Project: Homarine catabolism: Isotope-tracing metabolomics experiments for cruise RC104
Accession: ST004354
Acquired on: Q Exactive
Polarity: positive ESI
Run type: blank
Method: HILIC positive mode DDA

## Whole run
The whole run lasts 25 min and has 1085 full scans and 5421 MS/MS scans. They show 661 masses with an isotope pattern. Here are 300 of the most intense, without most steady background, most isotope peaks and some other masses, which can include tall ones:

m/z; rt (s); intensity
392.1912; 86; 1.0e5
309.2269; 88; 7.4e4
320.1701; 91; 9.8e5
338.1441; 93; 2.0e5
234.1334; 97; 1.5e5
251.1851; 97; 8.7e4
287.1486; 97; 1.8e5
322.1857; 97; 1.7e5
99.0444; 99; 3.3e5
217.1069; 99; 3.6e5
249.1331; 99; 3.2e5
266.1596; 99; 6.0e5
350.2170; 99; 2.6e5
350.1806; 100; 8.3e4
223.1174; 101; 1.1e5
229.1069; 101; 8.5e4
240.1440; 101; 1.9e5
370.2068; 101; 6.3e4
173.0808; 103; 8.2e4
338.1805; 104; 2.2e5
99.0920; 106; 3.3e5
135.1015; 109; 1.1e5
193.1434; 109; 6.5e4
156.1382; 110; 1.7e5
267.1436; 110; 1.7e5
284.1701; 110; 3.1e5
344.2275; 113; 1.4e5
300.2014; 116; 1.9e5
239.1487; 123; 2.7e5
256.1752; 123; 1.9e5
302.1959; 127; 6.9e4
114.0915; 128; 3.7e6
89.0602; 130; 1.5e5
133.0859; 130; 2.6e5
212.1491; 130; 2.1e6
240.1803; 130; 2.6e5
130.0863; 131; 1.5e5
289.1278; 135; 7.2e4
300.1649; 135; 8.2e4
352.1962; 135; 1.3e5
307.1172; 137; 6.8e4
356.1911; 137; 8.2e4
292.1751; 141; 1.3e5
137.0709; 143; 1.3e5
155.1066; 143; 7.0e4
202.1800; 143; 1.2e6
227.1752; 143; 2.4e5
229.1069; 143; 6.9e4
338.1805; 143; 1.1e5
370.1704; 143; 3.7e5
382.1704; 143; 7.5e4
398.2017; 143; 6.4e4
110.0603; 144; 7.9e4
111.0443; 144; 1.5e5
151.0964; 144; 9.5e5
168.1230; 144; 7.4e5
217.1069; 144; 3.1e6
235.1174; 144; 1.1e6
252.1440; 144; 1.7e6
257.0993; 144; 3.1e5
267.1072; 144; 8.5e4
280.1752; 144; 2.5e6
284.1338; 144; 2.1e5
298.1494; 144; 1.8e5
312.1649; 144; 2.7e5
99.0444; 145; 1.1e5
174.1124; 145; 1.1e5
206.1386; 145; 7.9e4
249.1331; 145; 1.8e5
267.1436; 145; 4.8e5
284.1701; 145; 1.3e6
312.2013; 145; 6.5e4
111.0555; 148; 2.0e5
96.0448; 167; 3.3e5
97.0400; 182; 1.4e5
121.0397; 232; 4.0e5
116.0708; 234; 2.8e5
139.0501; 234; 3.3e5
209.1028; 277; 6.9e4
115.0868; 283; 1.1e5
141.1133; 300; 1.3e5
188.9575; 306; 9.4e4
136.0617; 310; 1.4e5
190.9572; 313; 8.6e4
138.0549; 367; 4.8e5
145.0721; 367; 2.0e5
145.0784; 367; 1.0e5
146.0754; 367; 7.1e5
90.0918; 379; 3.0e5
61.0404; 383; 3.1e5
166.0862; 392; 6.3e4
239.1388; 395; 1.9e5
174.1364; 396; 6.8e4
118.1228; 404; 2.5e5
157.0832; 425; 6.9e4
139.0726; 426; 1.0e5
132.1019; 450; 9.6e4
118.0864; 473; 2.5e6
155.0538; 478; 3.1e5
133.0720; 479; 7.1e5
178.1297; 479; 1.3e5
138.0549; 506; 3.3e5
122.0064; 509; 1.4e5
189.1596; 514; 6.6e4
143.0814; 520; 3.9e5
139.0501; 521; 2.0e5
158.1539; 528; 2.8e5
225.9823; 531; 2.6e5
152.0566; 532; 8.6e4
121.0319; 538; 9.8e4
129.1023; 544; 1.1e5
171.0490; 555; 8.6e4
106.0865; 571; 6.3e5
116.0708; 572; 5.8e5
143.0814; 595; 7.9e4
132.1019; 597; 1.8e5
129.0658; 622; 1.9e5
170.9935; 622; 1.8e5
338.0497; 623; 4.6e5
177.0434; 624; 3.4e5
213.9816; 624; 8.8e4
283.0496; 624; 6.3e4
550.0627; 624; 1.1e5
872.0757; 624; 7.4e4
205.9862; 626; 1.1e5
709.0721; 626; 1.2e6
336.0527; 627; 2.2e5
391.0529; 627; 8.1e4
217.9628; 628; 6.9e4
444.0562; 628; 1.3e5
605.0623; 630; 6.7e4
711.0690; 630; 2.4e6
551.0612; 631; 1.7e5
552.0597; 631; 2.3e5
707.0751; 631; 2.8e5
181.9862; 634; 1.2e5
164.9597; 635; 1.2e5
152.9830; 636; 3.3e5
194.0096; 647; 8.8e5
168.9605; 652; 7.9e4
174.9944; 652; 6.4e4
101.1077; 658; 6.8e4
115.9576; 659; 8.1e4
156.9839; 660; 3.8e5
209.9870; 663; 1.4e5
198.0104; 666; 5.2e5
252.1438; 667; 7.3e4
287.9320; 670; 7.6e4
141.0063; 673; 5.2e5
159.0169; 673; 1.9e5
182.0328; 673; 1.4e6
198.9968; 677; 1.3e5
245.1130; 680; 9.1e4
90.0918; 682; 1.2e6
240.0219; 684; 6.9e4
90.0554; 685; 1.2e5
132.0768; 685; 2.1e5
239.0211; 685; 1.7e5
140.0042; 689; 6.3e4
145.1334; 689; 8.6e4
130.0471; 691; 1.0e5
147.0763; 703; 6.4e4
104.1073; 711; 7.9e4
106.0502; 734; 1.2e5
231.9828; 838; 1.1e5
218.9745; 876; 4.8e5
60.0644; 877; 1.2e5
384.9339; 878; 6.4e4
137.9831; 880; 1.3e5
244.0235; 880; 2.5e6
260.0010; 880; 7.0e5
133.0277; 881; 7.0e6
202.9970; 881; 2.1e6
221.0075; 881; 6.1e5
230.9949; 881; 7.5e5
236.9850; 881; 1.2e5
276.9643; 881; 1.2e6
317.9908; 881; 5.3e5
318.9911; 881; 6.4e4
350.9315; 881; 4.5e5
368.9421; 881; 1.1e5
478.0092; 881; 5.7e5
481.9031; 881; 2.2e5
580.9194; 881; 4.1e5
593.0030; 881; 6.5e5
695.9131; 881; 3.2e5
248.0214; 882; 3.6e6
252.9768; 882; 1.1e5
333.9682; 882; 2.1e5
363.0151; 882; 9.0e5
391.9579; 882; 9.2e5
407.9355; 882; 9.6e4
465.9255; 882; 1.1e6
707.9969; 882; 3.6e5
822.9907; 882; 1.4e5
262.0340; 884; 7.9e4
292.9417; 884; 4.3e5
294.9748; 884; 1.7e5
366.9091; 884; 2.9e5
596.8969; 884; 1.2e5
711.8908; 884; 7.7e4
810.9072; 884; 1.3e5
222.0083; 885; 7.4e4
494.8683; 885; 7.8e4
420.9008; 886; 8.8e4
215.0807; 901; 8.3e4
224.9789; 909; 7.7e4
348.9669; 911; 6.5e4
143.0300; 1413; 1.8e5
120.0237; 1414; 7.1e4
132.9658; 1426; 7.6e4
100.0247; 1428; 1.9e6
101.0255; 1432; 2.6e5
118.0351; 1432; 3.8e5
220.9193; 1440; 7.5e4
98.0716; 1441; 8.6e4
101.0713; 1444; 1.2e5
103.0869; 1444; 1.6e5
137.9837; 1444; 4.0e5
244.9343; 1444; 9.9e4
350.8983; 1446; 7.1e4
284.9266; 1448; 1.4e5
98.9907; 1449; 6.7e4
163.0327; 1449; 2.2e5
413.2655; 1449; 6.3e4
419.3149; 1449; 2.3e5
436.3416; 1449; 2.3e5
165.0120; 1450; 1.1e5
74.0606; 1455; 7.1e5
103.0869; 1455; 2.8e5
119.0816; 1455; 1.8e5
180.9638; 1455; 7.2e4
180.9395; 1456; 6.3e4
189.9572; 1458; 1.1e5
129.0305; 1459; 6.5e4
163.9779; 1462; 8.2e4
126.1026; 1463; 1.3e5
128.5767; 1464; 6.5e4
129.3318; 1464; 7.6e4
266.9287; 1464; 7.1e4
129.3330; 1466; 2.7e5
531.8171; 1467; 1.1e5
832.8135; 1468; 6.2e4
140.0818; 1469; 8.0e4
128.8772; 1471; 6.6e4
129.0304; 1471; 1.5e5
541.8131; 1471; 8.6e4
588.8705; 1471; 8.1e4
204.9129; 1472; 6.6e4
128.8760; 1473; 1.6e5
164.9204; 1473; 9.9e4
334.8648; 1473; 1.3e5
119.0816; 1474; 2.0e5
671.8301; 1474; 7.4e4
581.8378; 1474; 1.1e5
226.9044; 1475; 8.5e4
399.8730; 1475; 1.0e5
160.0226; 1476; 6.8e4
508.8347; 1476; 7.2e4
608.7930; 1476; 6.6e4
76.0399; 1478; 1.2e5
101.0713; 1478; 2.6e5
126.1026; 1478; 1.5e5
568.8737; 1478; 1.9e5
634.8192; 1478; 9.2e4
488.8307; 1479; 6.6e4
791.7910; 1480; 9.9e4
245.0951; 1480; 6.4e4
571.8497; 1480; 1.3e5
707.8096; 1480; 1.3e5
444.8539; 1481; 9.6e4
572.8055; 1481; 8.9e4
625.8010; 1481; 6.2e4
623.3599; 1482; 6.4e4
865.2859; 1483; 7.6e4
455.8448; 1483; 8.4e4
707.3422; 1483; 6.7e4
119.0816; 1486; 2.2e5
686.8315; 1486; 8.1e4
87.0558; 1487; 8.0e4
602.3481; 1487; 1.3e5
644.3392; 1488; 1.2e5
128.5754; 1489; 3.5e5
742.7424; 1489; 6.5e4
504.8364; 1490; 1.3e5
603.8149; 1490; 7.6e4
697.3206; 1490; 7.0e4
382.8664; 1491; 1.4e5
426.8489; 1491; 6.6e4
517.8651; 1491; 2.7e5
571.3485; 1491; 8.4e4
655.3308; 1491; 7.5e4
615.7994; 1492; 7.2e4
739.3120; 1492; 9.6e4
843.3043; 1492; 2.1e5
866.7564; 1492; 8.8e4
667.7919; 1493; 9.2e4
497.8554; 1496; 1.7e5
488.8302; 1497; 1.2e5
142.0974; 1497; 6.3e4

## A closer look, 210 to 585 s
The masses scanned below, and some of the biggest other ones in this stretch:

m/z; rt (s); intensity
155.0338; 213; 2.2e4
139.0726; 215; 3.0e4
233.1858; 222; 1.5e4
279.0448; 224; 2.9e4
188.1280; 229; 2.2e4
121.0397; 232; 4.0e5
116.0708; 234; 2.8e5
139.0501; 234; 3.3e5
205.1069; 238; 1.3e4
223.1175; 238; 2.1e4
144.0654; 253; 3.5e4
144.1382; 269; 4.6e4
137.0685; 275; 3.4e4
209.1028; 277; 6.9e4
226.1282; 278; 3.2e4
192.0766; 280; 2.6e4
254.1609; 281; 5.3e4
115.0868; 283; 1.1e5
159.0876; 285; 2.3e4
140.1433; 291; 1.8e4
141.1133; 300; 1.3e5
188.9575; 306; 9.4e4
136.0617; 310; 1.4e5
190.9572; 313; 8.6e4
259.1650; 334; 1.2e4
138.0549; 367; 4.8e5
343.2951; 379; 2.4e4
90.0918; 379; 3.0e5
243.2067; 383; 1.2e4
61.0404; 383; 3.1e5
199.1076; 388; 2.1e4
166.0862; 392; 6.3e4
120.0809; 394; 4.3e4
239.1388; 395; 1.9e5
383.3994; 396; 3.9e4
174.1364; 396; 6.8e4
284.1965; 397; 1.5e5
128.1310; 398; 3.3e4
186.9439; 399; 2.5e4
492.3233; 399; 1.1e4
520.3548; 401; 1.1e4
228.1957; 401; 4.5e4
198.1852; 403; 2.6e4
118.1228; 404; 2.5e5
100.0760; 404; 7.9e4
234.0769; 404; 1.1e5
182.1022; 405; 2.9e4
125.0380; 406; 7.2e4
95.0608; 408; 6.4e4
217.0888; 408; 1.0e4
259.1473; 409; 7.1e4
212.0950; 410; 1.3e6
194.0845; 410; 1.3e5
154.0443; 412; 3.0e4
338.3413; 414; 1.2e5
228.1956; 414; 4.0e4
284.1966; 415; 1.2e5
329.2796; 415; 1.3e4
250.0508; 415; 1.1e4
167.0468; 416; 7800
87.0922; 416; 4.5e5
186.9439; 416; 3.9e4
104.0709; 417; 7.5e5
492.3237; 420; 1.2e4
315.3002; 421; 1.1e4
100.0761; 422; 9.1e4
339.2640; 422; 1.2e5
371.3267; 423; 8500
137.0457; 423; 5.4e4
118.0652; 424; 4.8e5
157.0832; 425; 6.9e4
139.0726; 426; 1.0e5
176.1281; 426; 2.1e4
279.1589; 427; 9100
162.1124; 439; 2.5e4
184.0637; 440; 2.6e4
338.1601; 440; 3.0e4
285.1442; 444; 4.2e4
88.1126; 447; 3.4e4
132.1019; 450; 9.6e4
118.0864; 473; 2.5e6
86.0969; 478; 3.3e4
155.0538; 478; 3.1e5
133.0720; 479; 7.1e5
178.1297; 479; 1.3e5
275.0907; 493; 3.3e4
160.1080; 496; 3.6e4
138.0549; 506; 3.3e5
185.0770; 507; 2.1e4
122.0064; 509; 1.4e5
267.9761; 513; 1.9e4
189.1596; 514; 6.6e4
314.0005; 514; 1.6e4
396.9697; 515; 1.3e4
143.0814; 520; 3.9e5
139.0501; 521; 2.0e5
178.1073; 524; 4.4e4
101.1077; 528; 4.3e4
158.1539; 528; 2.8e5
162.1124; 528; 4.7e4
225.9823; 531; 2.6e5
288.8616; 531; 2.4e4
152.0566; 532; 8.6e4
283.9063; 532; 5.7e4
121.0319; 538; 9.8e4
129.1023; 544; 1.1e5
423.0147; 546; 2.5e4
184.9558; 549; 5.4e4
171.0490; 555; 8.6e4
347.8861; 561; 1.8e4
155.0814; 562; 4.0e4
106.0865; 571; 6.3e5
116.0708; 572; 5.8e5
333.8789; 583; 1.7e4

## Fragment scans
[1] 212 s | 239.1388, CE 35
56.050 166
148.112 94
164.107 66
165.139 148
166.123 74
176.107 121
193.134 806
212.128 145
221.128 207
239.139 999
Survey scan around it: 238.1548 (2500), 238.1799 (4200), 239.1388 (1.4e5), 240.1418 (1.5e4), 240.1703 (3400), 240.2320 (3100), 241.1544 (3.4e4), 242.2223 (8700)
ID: The ion is C12H19N2O3+. Class: Carboxylic acids and derivatives.

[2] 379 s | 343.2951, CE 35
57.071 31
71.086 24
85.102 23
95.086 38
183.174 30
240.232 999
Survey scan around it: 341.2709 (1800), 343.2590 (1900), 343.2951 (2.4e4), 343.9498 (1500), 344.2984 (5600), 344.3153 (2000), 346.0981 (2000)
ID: Level 2: Lauramidopropyl betaine | C19H39N2O3 | [M]+ | CCCCCCCCCCCC(=O)NCCC[N+](C)(C)CC(=O)O Branching and double-bond position are not determined by this spectrum. Class: Organic acids and derivatives > Carboxylic acids and derivatives.

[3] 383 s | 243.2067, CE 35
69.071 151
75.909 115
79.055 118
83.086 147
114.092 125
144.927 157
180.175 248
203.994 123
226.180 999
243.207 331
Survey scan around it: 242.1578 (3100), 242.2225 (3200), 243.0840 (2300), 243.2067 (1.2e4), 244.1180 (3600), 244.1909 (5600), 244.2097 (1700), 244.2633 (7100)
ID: The ion is C13H27N2O2+.

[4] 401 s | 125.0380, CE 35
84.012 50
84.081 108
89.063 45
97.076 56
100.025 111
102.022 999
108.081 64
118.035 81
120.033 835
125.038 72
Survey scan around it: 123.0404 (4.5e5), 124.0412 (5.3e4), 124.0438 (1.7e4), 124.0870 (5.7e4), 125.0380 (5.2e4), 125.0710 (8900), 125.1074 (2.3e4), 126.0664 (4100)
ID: No confident formula. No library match.

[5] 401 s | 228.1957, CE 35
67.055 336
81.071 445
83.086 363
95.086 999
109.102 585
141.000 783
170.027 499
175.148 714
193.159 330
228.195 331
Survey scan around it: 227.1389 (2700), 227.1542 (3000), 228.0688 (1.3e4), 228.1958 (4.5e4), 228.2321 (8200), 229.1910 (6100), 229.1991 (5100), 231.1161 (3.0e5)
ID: Neutral losses: H2O + NH3 to 193.159. Likely formula C13H25NO2 ([M+H]+, ion C13H26NO2+).
Candidates for C13H25NO2 [M+H]+, with the chance of each: 13-aminotridec-8-enoic acid, NCCCCC=CCCCCCCC(=O)O (0.33) | none of these (0.67)

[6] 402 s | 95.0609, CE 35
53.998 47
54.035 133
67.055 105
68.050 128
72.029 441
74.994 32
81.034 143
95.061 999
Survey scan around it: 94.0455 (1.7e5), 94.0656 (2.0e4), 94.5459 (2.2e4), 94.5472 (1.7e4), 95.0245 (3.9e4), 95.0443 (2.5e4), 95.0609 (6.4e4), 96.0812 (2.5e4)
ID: No confident formula. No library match. The spectrum may be mixed.

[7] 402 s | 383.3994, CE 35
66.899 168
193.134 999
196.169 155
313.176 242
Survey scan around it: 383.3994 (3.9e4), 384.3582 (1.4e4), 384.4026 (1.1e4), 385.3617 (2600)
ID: Ion formula probably C24H51N2O+.

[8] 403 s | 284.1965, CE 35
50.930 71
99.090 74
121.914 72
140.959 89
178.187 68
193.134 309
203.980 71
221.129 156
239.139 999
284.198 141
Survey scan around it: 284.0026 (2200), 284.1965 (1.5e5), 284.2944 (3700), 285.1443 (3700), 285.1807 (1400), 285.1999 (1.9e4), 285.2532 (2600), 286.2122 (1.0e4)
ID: Neutral losses: C2H7N to 239.139, C3H9NO2 to 193.134. Ion formula probably C14H26N3O3+. This scan alone may not settle the call.

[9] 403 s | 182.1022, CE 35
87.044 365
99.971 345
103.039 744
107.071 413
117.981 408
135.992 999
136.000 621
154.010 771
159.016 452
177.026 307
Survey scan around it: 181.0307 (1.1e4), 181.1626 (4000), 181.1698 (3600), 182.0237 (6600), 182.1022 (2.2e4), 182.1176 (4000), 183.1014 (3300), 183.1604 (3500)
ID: Neutral losses: C2H5NO2 to 107.071. Ion formula probably C6H16NO5+. This scan alone may not settle the call.

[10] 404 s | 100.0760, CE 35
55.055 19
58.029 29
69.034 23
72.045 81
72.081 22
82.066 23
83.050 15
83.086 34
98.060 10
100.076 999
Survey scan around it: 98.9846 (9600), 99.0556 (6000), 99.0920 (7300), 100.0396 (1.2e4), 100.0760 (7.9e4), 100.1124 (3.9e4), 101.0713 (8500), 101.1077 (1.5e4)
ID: Neutral losses: H2O to 82.066, C2H4 to 72.045, CH5N to 69.034, C3H6 to 58.029. Likely formula C5H9NO ([M+H]+, ion C5H10NO+).
Candidates for C5H9NO [M+H]+, with the chance of each: Butyl isocyanate, CCCCN=C=O (0.16) | 4-ethylazetidin-2-one, CCC1CC(=O)N1 (0.07) | none of these (0.77)

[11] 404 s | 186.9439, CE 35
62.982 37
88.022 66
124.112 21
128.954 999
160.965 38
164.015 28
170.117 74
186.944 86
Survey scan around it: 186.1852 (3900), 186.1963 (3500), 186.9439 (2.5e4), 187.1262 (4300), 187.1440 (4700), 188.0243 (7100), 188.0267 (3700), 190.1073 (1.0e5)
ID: Likely inorganic or metal-containing ion.

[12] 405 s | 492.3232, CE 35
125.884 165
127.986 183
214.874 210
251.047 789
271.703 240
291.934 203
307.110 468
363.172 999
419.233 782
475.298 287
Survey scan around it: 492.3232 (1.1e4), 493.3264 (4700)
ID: Neutral losses: NH3 to 475.298. Tentatively bis(2,4-ditert-butylphenyl) hydrogen phosphate, CC(C)(C)c1ccc(OP(=O)(O)Oc2ccc(C(C)(C)C)cc2C(C)(C)C)c(C(C)(C)C)c1 (C28H43O4P, [M+NH4]+). Class: Organic phosphoric acids and derivatives. This scan alone may not settle the call.
Candidates for C28H43O4P [M+NH4]+, with the chance of each: bis(2,4-ditert-butylphenyl) hydrogen phosphate, CC(C)(C)c1ccc(OP(=O)(O)Oc2ccc(C(C)(C)C)cc2C(C)(C)C)c(C(C)(C)C)c1 (0.59) | bis(2,6-ditert-butylphenyl) hydrogen phosphate, CC(C)(C)c1cccc(C(C)(C)C)c1OP(=O)(O)Oc1c(C(C)(C)C)cccc1C(C)(C)C (0.03) | CC(C)(C)CC(C)(C)c1ccc(OP(=O)(O)Oc2ccc(C(C)(C)CC(C)(C)C)cc2)cc1 (0.03) | none of these (0.35)

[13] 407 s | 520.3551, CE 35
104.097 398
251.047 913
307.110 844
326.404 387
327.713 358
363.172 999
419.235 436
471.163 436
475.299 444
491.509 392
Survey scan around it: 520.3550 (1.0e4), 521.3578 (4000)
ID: Neutral losses: C2H7N to 475.299. Ion formula probably C30H51NO4P+. This scan alone may not settle the call. Much of the strong signal is not assigned to this ion.

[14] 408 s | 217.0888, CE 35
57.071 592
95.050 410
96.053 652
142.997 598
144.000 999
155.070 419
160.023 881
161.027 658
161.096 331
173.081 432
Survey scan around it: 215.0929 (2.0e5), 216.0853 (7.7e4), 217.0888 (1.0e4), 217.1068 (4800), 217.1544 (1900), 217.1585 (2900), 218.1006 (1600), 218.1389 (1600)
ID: Neutral losses: C4H8 to 161.027. No confident formula. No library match.

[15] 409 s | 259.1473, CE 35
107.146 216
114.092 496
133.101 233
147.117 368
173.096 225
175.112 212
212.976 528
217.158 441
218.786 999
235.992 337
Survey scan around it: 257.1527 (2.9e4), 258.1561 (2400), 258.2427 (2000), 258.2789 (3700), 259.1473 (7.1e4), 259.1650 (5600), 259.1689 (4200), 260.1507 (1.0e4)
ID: No confident formula. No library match.

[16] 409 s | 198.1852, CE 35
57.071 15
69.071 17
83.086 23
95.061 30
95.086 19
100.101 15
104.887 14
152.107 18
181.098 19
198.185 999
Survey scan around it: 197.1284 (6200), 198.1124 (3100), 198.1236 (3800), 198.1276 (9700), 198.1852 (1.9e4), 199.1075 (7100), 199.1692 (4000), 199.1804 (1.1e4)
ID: The ion is C12H24NO+. The spectrum may be mixed.

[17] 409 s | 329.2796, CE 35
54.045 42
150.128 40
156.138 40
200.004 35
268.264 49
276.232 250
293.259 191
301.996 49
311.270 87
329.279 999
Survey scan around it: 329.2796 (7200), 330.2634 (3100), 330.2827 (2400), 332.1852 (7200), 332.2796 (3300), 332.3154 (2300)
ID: Neutral losses: H2O to 311.270, 2 H2O to 293.259. The ion is C18H37N2O3+.

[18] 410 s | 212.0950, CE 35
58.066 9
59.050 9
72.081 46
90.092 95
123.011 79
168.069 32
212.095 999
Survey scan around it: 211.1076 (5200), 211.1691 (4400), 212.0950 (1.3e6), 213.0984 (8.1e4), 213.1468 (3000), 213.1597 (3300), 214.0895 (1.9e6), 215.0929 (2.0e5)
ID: The ion is C7H18NO4S+. Class: Organic sulfonic acids and derivatives.

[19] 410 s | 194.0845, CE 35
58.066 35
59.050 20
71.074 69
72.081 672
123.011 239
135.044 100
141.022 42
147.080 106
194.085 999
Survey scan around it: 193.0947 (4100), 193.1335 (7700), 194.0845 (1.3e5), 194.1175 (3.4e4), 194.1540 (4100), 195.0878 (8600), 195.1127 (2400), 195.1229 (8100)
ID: Ion formula probably C7H16NO3S+.

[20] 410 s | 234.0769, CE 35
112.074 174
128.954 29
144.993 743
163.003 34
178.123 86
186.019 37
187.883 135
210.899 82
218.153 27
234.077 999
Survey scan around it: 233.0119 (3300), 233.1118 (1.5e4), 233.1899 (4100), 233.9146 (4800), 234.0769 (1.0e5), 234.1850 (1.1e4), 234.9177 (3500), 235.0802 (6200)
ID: Tentatively C[N+](C)(CCO)CCCS(=O)(=O)[O-] (C7H17NO4S, [M+Na]+). Class: Organic sulfonic acids and derivatives.
Candidates for C7H17NO4S [M+Na]+, with the chance of each: C[N+](C)(CCO)CCCS(=O)(=O)[O-] (0.54) | none of these (0.46)

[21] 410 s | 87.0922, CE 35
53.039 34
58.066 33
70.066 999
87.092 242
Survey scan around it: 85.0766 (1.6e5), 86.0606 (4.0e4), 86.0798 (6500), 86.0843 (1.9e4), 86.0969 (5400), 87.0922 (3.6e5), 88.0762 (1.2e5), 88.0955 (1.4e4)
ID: Neutral losses: NH3 to 70.066. Likely formula C4H10N2 ([M+H]+, ion C4H11N2+).

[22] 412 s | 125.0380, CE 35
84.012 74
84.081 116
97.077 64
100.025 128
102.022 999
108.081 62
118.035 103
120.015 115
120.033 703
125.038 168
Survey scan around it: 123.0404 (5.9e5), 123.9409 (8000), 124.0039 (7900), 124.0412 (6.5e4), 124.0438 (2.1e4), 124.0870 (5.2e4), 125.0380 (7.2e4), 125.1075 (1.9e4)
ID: No confident formula. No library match.

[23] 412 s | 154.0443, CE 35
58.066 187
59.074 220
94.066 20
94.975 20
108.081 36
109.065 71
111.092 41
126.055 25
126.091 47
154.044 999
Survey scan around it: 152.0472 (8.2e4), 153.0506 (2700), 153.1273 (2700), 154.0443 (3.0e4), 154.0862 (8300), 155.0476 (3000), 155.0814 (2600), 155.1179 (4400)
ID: No confident formula. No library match.

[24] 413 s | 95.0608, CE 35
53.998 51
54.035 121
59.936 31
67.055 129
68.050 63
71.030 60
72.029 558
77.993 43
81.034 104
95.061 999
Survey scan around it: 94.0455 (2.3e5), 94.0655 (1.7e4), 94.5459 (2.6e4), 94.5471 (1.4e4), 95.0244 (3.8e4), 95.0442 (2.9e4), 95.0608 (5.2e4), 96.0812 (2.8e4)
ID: No confident formula. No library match. The spectrum may be mixed.

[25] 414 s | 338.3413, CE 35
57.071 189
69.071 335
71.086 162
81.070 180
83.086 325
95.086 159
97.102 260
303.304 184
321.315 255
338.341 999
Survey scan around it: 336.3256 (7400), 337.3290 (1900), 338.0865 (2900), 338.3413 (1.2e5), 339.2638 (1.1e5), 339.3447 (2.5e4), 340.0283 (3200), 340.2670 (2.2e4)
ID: Neutral losses: NH3 to 321.315, H2O + NH3 to 303.304. Likely formula C22H43NO ([M+H]+, ion C22H44NO+). Class: Fatty Acyls.

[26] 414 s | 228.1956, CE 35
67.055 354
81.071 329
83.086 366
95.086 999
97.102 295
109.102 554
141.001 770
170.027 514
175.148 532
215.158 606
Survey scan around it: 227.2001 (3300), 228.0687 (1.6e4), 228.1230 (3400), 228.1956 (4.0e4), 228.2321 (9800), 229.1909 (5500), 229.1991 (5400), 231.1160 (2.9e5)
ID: Likely formula C13H25NO2 ([M+H]+, ion C13H26NO2+).
Candidates for C13H25NO2 [M+H]+, with the chance of each: 13-aminotridec-8-enoic acid, NCCCCC=CCCCCCCC(=O)O (0.33) | none of these (0.67)

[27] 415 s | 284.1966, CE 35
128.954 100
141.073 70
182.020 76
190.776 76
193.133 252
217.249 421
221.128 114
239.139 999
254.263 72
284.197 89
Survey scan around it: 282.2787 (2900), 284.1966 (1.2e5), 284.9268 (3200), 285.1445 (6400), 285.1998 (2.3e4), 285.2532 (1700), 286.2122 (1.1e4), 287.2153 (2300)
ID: Neutral losses: C2H7N to 239.139, C3H9NO2 to 193.133. The ion is C14H26N3O3+. This scan alone may not settle the call.

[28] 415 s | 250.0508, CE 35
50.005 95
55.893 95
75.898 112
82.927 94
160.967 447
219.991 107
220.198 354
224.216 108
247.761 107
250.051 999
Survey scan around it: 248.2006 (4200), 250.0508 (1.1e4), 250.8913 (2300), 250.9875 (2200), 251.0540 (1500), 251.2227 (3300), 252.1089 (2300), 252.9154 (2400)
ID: Likely inorganic or metal-containing ion.

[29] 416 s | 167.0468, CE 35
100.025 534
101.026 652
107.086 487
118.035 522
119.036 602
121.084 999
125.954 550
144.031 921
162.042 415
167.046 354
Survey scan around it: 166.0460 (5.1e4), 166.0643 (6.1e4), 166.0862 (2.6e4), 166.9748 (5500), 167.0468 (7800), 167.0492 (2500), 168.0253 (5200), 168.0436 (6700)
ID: No confident formula. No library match. The spectrum may be mixed.

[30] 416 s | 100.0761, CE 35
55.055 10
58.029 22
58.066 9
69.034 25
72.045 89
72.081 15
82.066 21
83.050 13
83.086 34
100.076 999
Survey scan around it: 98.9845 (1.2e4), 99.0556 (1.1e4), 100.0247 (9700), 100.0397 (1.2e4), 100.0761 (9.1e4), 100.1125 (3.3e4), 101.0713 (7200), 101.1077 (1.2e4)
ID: Neutral losses: H2O to 82.066, C2H4 to 72.045, CH5N to 69.034, C3H6 to 58.029. Likely formula C5H9NO ([M+H]+, ion C5H10NO+).
Candidates for C5H9NO [M+H]+, with the chance of each: Butyl isocyanate, CCCCN=C=O (0.17) | 4-ethylazetidin-2-one, CCC1CC(=O)N1 (0.07) | none of these (0.76)

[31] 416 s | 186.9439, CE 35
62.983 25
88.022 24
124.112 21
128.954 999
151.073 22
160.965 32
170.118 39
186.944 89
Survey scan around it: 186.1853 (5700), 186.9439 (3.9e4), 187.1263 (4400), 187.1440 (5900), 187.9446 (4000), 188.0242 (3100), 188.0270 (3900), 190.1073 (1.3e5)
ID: Likely inorganic or metal-containing ion.

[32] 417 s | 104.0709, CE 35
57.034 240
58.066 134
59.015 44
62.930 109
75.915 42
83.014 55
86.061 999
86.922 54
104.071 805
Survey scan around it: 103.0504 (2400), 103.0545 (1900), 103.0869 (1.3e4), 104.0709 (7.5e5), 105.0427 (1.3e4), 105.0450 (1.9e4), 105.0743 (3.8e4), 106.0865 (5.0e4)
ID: Neutral losses: H2O to 86.061, CH2O2 to 58.066. [M+H]+ of C4H9NO2, probably 3-aminoisobutanoic acid, CC(CN)C(=O)O.
Candidates for C4H9NO2 [M+H]+, with the chance of each: 3-aminoisobutanoic acid, CC(CN)C(=O)O (0.79) | none of these (0.21)

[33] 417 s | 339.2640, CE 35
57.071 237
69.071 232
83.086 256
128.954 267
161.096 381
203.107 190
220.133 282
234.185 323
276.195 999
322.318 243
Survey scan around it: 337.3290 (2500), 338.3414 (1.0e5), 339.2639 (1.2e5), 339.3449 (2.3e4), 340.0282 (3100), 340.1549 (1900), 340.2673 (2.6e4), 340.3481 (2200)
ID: No confident formula. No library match.

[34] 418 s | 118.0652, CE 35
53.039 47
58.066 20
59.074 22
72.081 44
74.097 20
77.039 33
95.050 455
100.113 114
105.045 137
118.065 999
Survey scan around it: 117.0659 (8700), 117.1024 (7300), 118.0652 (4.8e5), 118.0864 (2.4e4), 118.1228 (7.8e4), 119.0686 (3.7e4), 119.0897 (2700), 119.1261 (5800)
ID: Ion formula probably C8H8N+.

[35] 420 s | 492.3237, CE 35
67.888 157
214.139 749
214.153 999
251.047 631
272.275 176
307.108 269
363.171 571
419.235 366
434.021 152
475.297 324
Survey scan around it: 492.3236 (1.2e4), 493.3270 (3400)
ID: The ion is C28H47NO4P+. This scan alone may not settle the call. Much of the strong signal is not assigned to this ion.

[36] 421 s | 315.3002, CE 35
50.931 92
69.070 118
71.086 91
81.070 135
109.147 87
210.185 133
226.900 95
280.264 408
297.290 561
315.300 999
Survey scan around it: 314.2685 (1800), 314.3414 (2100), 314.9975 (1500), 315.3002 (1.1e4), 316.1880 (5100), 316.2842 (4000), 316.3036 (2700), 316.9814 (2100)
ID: Neutral losses: H2O to 297.290, H2O + NH3 to 280.264. The ion is C18H39N2O2+.

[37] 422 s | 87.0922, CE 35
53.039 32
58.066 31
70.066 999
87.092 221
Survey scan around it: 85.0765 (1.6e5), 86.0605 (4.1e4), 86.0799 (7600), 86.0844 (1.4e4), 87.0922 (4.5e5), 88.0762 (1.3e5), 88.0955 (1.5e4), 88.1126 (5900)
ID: Neutral losses: NH3 to 70.066. Likely formula C4H10N2 ([M+H]+, ion C4H11N2+).
Candidates for C4H10N2 [M+H]+, with the chance of each: 2-methylprop-1-ene-1,1-diamine, CC(C)=C(N)N (0.11) | 1-imino-2-methylpropan-2-amine, CC(C)(N)C=N (0.04) | but-3-ene-1,1-diamine, C=CCC(N)N (0.04) | 2-(methylideneamino)propan-2-amine, C=NC(C)(C)N (0.04) | pyrrolidin-3-amine, NC1CCNC1 (0.03) | none of these (0.74)

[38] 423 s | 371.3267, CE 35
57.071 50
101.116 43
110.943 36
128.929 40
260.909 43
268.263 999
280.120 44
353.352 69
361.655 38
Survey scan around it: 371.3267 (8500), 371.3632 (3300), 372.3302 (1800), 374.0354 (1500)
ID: Tentative formulas, best first: C21H43N2O3+, score 0.71. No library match.

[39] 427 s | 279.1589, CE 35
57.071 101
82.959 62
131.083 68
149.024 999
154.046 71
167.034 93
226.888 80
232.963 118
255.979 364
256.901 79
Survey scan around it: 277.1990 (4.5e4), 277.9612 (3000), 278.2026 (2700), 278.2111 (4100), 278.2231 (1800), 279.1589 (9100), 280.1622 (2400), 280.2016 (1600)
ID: Likely formula C16H22O4 ([M+H]+, ion C16H23O4+). Class: Benzene and substituted derivatives.

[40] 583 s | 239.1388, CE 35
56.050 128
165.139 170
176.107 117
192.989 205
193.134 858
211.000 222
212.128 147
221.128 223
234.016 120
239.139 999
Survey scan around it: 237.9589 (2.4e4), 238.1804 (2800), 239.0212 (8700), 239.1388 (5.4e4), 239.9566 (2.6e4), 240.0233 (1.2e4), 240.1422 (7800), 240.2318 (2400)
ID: Ion formula probably C12H19N2O3+.

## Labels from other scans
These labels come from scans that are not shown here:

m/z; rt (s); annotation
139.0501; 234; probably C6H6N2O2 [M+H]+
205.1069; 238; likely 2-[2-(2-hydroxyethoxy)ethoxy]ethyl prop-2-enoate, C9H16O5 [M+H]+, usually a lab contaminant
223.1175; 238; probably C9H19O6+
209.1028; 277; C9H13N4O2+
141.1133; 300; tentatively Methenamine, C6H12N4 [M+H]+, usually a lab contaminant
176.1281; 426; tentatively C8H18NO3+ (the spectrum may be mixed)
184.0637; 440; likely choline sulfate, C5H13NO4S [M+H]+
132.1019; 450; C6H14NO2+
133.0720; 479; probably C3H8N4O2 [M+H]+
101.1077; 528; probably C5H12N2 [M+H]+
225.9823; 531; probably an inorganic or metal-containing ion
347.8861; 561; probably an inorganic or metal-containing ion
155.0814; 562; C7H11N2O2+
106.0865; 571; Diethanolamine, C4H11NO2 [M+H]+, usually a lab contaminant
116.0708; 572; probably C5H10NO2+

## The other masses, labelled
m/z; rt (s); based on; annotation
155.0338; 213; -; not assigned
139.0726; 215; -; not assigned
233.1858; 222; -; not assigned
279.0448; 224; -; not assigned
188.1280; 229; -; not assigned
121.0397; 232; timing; probably [M+H-H2O]+ of the molecule that gives 139.0501 (C6H6N2O2)
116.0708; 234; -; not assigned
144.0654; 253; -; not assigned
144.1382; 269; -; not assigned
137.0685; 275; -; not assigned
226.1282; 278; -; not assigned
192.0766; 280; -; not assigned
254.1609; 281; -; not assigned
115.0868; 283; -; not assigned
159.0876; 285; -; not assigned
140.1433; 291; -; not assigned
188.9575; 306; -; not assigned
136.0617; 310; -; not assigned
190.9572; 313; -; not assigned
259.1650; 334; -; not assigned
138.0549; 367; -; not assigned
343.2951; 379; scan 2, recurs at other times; putatively Lauramidopropyl betaine or an isomer, C19H39N2O3 [M]+, usually a lab contaminant (perhaps background, or a peak's tail)
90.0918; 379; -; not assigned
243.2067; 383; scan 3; C13H27N2O2+
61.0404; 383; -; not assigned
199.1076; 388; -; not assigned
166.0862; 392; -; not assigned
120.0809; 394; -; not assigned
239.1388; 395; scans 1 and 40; C12H19N2O3+
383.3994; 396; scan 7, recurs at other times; tentatively C24H51N2O+ (perhaps background, or a peak's tail)
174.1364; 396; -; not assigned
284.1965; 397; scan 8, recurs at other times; tentatively C14H26N3O3+ (perhaps background, or a peak's tail)
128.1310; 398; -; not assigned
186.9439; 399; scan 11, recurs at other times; probably an inorganic or metal-containing ion (perhaps background, or a peak's tail)
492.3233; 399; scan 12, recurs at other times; tentatively bis(2,4-ditert-butylphenyl) hydrogen phosphate, C28H43O4P [M+NH4]+, usually a lab contaminant (perhaps background, or a peak's tail)
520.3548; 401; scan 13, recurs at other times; tentatively C30H51NO4P+ (the spectrum may be mixed) (perhaps background, or a peak's tail)
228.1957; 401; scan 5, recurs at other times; probably C13H25NO2 [M+H]+ (perhaps background, or a peak's tail)
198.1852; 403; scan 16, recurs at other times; probably C12H24NO+ (the spectrum may be mixed) (perhaps background, or a peak's tail)
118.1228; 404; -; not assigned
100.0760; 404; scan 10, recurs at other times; probably C5H9NO [M+H]+ (perhaps background, or a peak's tail)
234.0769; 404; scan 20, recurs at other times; tentatively C[N+](C)(CCO)CCCS(=O)(=O)[O-], C7H17NO4S [M+Na]+, usually a lab contaminant (perhaps background, or a peak's tail)
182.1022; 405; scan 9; tentatively C6H16NO5+
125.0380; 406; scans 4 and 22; not assigned
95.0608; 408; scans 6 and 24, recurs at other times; not assigned (perhaps background, or a peak's tail)
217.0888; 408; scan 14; not assigned
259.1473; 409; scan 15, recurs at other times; not assigned (perhaps background, or a peak's tail)
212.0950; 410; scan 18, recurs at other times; C7H18NO4S+ (perhaps background, or a peak's tail)
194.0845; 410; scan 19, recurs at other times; tentatively C7H16NO3S+ (perhaps background, or a peak's tail)
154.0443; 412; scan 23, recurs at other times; not assigned (perhaps background, or a peak's tail)
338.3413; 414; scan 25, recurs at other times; probably C22H43NO [M+H]+ (perhaps background, or a peak's tail)
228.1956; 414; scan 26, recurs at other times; probably C13H25NO2 [M+H]+ (perhaps background, or a peak's tail)
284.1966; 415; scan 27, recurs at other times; probably C14H26N3O3+ (perhaps background, or a peak's tail)
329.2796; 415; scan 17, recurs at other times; C18H37N2O3+ (perhaps background, or a peak's tail)
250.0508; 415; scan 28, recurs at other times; probably an inorganic or metal-containing ion (perhaps background, or a peak's tail)
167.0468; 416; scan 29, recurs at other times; not assigned (perhaps background, or a peak's tail)
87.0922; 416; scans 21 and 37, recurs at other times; probably C4H10N2 [M+H]+ (perhaps background, or a peak's tail)
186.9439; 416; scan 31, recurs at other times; probably an inorganic or metal-containing ion (perhaps background, or a peak's tail)
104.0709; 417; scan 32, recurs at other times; likely 3-aminoisobutanoic acid, C4H9NO2 [M+H]+ (perhaps background, or a peak's tail)
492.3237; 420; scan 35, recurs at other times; probably C28H47NO4P+ (the spectrum may be mixed) (perhaps background, or a peak's tail)
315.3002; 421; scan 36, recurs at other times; probably C18H39N2O2+ (perhaps background, or a peak's tail)
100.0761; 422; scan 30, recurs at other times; probably C5H9NO [M+H]+ (perhaps background, or a peak's tail)
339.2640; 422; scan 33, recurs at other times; not assigned (perhaps background, or a peak's tail)
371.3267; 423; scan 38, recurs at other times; not assigned (perhaps background, or a peak's tail)
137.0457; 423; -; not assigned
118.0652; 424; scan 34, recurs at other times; tentatively C8H8N+ (perhaps background, or a peak's tail)
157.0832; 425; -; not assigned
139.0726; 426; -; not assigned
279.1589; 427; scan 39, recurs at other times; probably C16H22O4 [M+H]+ (perhaps background, or a peak's tail)
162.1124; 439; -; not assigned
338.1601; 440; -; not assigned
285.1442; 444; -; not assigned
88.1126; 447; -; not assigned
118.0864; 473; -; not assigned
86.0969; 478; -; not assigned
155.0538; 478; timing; probably [M+Na]+ of the molecule that gives 133.0720 (C3H8N4O2)
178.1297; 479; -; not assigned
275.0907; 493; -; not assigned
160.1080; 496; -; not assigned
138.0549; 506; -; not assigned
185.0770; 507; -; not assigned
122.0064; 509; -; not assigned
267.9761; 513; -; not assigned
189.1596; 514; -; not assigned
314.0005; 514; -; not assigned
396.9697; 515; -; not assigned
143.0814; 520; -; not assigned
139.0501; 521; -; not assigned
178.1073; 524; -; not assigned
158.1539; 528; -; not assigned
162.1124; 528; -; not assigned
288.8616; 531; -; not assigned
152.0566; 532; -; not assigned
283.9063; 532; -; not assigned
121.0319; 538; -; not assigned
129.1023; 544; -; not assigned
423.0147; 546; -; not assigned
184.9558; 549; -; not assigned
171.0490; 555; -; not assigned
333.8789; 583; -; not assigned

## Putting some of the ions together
- At 234 s, 2 masses probably come from one molecule, C6H6N2O2: 139.0501 [M+H]+ and 121.0397 [M+H-H2O]+.
- At 479 s, 2 masses probably come from one molecule, C3H8N4O2: 133.0720 [M+H]+ and 155.0538 [M+Na]+.